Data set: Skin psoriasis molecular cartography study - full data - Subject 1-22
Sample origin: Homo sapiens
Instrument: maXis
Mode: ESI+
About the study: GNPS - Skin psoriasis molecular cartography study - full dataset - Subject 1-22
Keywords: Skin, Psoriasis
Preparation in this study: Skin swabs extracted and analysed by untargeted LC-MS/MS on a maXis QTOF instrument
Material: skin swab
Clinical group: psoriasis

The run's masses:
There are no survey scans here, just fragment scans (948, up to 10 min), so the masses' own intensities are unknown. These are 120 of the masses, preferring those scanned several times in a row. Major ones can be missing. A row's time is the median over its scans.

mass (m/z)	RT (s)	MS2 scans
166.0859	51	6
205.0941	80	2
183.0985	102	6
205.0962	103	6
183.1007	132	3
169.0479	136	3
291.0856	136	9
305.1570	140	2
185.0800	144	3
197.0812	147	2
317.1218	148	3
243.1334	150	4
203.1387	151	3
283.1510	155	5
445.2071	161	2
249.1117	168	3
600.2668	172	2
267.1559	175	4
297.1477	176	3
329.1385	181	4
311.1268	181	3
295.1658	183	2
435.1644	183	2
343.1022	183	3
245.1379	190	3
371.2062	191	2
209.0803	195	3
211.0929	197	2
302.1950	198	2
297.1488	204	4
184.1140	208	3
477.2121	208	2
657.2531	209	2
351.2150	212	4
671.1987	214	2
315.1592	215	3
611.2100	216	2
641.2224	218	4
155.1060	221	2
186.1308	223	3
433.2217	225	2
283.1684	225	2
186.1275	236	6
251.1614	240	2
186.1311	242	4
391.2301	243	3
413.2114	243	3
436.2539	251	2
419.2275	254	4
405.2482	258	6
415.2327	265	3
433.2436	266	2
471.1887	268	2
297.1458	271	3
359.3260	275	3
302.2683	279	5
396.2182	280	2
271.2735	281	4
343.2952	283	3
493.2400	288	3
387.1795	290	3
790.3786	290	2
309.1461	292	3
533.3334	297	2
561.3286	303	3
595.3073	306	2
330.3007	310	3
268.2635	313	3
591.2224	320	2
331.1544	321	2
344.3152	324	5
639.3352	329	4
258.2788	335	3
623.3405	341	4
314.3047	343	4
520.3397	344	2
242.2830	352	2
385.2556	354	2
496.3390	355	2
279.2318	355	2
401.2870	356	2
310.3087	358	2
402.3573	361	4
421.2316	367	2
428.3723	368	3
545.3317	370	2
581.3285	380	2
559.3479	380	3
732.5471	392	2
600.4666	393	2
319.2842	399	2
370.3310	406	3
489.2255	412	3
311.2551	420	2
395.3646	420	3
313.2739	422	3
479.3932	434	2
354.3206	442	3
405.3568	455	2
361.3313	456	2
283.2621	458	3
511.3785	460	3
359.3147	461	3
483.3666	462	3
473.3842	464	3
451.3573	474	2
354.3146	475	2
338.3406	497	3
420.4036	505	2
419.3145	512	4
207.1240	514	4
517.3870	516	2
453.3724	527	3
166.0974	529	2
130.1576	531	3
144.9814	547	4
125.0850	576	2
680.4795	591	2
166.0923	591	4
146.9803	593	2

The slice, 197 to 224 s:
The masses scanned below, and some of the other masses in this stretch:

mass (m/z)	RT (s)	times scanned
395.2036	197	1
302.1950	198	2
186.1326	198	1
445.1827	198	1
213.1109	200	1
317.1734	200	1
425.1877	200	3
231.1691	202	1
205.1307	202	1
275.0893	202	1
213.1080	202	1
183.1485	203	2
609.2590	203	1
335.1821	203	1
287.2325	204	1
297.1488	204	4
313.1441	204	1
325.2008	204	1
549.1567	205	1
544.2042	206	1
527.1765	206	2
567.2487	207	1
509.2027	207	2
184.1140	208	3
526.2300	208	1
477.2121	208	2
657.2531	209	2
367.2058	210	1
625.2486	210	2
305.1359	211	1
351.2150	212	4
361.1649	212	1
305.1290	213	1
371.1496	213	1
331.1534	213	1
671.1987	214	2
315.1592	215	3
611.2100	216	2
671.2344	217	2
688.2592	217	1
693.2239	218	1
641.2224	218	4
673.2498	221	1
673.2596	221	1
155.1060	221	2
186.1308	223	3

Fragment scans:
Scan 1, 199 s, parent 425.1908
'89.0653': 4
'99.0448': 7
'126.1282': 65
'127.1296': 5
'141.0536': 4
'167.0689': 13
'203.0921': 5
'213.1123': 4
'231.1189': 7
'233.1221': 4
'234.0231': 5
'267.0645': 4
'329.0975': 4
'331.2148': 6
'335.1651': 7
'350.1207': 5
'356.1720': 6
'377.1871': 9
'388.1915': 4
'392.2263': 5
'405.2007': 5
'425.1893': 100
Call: Losses from the precursor: CH4S to 377.1871. Small ions: 126.1282 C8H16N+, 99.0448 C5H7O2+. No formula scored well. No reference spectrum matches.

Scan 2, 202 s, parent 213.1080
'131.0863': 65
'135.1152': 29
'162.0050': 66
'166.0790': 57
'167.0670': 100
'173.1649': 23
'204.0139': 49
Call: Losses from the precursor: C2H6O to 167.0670. No formula scored well. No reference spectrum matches.

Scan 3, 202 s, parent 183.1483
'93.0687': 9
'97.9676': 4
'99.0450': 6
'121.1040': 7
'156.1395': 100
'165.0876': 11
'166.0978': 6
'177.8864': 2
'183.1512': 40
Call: The ion is C10H19N2O+. A better scan would help confirm this.

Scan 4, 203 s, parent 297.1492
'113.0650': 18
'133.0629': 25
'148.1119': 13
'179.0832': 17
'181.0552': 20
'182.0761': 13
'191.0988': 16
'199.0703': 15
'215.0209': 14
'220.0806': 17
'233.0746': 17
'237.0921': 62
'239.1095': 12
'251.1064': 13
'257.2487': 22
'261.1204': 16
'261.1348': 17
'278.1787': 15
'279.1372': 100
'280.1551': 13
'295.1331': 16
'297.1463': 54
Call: C19H21O3+; most likely C19H20O3 as [M+H]+. No structure assigned. Some main peaks are unassigned, so the spectrum may be mixed.

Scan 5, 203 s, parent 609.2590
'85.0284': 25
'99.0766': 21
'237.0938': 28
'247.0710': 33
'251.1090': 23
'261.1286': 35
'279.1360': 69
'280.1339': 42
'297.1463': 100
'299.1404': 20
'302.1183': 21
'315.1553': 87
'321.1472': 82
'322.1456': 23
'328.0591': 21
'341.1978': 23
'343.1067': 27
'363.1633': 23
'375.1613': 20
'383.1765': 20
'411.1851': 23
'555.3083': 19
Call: Ion formula probably C30H41O13+. A better scan would help confirm this.

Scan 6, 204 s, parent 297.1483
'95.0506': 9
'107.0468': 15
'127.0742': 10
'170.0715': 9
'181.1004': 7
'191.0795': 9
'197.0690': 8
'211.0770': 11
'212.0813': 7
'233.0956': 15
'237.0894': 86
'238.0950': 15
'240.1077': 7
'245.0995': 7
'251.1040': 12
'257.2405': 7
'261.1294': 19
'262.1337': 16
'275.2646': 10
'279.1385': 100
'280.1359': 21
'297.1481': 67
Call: The ion is C19H21O3+. Confidence 0.98.
Peak formulas, by exact mass:
127.0742 = C7H11O2+
181.1004 = C14H13+
233.0956 = C17H13O+
237.0894 = C16H13O2+ loss of C3H8O
262.1337 = C19H18O+•
279.1385 = C19H19O2+ loss of H2O
297.1481 = precursor

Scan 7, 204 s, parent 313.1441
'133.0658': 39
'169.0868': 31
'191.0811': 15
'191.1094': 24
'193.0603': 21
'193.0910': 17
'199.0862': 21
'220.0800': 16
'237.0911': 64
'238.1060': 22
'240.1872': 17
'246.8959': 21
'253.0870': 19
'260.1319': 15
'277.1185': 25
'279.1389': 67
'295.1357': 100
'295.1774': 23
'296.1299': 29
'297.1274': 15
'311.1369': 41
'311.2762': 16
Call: Ion formula probably C19H21O4+.

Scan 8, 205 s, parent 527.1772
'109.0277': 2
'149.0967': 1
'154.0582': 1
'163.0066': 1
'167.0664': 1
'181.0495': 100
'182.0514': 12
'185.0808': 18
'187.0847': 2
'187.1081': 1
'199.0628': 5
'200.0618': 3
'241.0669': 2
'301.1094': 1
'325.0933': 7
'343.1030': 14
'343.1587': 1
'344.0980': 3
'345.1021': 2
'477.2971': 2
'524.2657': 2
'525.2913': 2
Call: Tentatively COc1cc(C(=O)OCC2OC(Oc3cc(OC)c(OC)c(OC)c3)C(O)C(O)C2O)cc(OC)c1O or a related isomer (C24H30O13, [M+H]+). Confidence 0.53. Class: Tannins.
Chance of each structure for C24H30O13 [M+H]+:
COc1cc(C(=O)OCC2OC(Oc3cc(OC)c(OC)c(OC)c3)C(O)C(O)C2O)cc(OC)c1O, p=0.12
COc1cc(OC)c(OC2OC(COC(=O)c3cc(OC)c(O)c(OC)c3)C(O)C(O)C2O)c(OC)c1 (in silico), p=0.04
none of these, p=0.84
Peak formulas, by exact mass:
181.0495 = C9H9O4+
185.0808 = C9H13O4+
325.0933 = C15H17O8+
343.1030 = C15H19O9+

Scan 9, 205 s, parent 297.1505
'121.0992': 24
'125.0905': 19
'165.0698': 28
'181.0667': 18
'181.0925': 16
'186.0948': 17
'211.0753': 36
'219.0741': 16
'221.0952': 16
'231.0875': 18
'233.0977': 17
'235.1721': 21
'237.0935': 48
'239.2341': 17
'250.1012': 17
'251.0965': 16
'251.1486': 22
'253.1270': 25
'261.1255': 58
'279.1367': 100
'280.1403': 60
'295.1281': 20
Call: The ion is C19H21O3+. A better scan would help confirm this. Some main peaks are unassigned, so the spectrum may be mixed.

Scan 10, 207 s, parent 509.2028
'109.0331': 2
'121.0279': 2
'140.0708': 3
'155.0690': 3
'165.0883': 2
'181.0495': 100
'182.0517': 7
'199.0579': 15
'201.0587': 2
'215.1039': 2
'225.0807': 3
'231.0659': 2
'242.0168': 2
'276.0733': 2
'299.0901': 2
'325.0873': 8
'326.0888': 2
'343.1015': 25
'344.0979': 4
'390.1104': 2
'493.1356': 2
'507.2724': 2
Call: C25H33O11+; most likely C25H32O11 as [M+H]+. No structure assigned. Confidence 0.95. Class: Tannins.
Peak formulas, by exact mass:
181.0495 = C9H9O4+
343.1015 = C15H19O9+

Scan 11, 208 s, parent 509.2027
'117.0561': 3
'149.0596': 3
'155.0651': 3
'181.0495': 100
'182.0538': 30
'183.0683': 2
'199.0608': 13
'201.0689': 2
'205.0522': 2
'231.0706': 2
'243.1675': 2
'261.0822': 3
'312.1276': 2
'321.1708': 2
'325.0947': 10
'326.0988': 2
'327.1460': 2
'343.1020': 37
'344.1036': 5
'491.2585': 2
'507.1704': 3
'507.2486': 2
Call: C25H33O11+; most likely C25H32O11 as [M+H]+. No structure assigned. Confidence 0.95. Class: Tannins.
Peak formulas, by exact mass:
181.0495 = C9H9O4+
199.0608 = C9H11O5+
343.1020 = C15H19O9+

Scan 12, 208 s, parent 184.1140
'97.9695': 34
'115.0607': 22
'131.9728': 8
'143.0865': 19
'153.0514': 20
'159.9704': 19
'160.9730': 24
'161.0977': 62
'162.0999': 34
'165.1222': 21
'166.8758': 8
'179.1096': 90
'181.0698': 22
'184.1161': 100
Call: Small ions: 143.0865 C11H11+. No formula scored well. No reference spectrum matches.

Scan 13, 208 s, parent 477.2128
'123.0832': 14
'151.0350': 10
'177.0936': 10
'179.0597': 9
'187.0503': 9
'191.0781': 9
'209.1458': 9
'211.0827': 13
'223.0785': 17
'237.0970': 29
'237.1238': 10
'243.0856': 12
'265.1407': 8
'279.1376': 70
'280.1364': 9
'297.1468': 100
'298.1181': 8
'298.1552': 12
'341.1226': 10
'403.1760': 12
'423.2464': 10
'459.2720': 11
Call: Ion formula probably C25H33O9+. Confidence 0.83.
Peak formulas, by exact mass:
237.0970 = C9H17O7+
243.0856 = C11H15O6+
279.1376 = C19H19O2+
297.1468 = C19H21O3+
298.1552 = C19H22O3+•
341.1226 = C16H21O8+
403.1760 = C22H27O7+ loss of C3H6O2

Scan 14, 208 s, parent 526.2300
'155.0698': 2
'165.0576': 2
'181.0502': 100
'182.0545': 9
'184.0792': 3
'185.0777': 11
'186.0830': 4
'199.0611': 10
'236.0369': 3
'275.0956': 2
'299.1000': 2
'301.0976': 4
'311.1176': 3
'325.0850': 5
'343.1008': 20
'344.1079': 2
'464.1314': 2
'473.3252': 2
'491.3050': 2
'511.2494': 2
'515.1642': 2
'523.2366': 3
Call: Appears at about the same time as scan 10, and the two masses fit one molecule, C25H32O11, as [M+H]+ there and [M+NH4]+ here. So this ion is probably C25H36NO11+.
Chance of each structure for C25H32O11 [M+NH4]+:
COc1cc(C(=O)OCC2OC(Oc3cc(C)c(O)cc3C(C)C)C(O)C(O)C2O)cc(OC)c1O (in silico), p=0.11
COc1cc(C(=O)OCC2OC(OC(C)CCc3ccc(O)cc3)C(O)C(O)C2O)cc(OC)c1O (in silico), p=0.03
none of these, p=0.86
Peak formulas, by exact mass:
181.0502 = C9H9O4+
199.0611 = C9H11O5+
343.1008 = C15H19O9+

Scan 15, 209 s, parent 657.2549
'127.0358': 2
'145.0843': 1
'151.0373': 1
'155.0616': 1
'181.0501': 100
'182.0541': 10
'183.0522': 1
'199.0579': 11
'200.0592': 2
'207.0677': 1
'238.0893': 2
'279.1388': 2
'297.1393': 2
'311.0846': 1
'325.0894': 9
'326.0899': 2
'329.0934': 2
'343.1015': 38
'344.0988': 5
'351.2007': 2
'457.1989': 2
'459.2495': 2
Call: Ion formula probably C34H41O13+. Confidence 0.83.
Peak formulas, by exact mass:
181.0501 = C9H9O4+
325.0894 = C15H17O8+
343.1015 = C15H19O9+

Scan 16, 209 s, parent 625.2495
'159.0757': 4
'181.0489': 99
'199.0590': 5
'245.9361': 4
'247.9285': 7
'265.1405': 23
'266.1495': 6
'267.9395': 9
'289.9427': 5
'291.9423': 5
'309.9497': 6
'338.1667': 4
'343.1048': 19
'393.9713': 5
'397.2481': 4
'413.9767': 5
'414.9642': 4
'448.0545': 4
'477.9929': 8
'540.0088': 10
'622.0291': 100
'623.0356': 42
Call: Ion formula probably C30H41O14+. Some main peaks are unassigned, so the spectrum may be mixed.

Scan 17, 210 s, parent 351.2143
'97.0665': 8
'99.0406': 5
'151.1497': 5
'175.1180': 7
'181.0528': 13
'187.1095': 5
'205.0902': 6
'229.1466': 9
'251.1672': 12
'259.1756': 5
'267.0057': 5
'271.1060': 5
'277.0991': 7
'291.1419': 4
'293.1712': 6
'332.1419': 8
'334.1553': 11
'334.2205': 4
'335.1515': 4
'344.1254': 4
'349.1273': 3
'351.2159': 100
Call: Ion formula probably C20H31O5+. A better scan would help confirm this.

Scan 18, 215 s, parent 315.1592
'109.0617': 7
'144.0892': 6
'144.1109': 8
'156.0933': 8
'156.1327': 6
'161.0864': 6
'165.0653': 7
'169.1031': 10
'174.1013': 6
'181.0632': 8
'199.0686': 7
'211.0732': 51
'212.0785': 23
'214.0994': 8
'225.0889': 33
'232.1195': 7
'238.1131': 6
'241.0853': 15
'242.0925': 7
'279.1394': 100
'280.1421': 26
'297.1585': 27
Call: The ion is C19H23O4+. Confidence 0.99.
Peak formulas, by exact mass:
181.0632 = C13H9O+
225.0889 = C15H13O2+ loss of C4H10O2
241.0853 = C15H13O3+ loss of C4H10O
279.1394 = C19H19O2+ loss of 2 H2O

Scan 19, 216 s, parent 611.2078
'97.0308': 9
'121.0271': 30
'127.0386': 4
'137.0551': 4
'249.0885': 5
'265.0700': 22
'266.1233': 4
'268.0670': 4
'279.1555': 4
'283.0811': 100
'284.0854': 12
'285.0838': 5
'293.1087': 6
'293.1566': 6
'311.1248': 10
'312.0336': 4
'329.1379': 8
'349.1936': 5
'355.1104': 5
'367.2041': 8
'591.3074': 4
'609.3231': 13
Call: Ranked ion formulas (unconfirmed): C27H35N2O14+ 0.15. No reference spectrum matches.

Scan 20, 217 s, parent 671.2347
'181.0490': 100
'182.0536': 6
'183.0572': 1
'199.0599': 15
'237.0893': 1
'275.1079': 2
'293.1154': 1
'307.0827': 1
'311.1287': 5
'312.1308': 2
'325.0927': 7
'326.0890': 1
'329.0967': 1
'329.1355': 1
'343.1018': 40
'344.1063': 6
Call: Ion formula probably C34H39O14+. Confidence 0.77.
Peak formulas, by exact mass:
181.0490 = C9H9O4+
199.0599 = C9H11O5+
311.1287 = C19H19O4+
325.0927 = C15H17O8+
343.1018 = C15H19O9+

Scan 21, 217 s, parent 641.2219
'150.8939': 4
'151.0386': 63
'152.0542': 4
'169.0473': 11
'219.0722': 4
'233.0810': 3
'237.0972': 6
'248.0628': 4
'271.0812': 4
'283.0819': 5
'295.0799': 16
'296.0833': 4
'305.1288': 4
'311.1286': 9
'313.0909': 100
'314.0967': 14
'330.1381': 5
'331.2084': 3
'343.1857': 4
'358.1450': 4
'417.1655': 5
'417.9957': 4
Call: Ion formula probably C33H37O13+. Confidence 0.59.
Peak formulas, by exact mass:
151.0386 = C8H7O3+
237.0972 = C9H17O7+
271.0812 = C12H15O7+
283.0819 = C13H15O7+
295.0799 = C14H15O7+
311.1286 = C19H19O4+
313.0909 = C14H17O8+

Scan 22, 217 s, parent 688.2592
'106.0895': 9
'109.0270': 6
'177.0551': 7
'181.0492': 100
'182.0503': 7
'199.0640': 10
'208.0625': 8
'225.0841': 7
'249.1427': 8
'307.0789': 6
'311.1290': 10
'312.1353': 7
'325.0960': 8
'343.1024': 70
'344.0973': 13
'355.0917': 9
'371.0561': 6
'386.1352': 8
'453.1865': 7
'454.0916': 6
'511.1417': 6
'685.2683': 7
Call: Ion formula probably C34H42NO14+. Confidence 0.54.
Peak formulas, by exact mass:
109.0270 = C6H5O2+
177.0551 = C10H9O3+
181.0492 = C9H9O4+
307.0789 = C15H15O7+
311.1290 = C19H19O4+
343.1024 = C15H19O9+
344.0973 = C14H18NO9+
453.1865 = C26H29O7+
511.1417 = C23H27O13+

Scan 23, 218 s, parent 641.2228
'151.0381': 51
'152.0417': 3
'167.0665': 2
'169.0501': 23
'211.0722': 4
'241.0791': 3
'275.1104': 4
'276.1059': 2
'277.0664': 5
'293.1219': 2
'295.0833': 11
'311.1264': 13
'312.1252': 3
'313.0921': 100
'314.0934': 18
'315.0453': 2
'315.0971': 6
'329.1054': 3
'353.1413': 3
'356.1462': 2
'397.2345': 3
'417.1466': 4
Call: Ion formula probably C33H37O13+. Confidence 0.59.
Peak formulas, by exact mass:
151.0381 = C8H7O3+
169.0501 = C8H9O4+
311.1264 = C19H19O4+
313.0921 = C14H17O8+

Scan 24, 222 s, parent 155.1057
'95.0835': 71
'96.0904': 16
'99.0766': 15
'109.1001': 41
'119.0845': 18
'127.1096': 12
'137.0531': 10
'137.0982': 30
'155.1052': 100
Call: The ion is C9H15O2+. A better scan would help confirm this.

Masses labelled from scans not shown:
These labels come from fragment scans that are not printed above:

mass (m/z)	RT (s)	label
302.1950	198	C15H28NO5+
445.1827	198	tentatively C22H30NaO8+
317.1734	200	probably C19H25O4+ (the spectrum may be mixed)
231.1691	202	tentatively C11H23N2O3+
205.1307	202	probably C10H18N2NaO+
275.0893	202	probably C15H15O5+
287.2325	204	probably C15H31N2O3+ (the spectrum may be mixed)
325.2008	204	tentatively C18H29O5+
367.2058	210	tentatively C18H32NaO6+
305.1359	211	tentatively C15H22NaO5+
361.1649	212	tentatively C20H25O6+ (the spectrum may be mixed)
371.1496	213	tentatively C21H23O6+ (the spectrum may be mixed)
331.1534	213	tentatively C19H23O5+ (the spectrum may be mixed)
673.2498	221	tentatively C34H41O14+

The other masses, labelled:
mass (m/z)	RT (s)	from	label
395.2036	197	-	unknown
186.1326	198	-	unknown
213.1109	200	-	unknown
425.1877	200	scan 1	unknown
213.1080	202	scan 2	unknown
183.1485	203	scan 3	probably C10H19N2O+
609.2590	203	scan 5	tentatively C30H41O13+
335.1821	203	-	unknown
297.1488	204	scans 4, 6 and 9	probably C19H20O3 [M+H]+ (the spectrum may be mixed)
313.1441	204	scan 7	tentatively C19H21O4+
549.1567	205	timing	probably [M+Na]+ of the molecule that gives 527.1765 (C24H30O13)
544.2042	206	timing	probably [M+NH4]+ of the molecule that gives 527.1765 (C24H30O13)
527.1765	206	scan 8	tentatively COc1cc(C(=O)OCC2OC(Oc3cc(OC)c(OC)c(OC)c3)C(O)C(O)C2O)cc(OC)c1O or an isomer, C24H30O13 [M+H]+
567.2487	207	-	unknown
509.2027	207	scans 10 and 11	probably C25H32O11 [M+H]+
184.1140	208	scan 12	unknown
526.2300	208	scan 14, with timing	probably [M+NH4]+ of the molecule that gives 509.2027 (C25H32O11)
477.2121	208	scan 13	tentatively C25H33O9+
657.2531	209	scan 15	tentatively C34H41O13+
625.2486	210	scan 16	tentatively C30H41O14+ (the spectrum may be mixed)
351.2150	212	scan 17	tentatively C20H31O5+
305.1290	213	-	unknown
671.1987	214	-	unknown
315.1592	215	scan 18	C19H23O4+
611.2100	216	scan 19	unknown
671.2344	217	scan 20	tentatively C34H39O14+
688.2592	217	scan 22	tentatively C34H42NO14+
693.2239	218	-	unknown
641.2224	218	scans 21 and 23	tentatively C33H37O13+
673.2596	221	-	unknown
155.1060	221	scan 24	probably C9H15O2+
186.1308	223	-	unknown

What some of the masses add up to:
- At 206 s, 3 masses probably come from one molecule, tentatively COc1cc(C(=O)OCC2OC(Oc3cc(OC)c(OC)c(OC)c3)C(O)C(O)C2O)cc(OC)c1O or an isomer (C24H30O13): 527.1765 [M+H]+, 549.1567 [M+Na]+ and 544.2042 [M+NH4]+.
- At 207 s, 2 masses probably come from one molecule, C25H32O11: 509.2027 [M+H]+ and 526.2300 [M+NH4]+.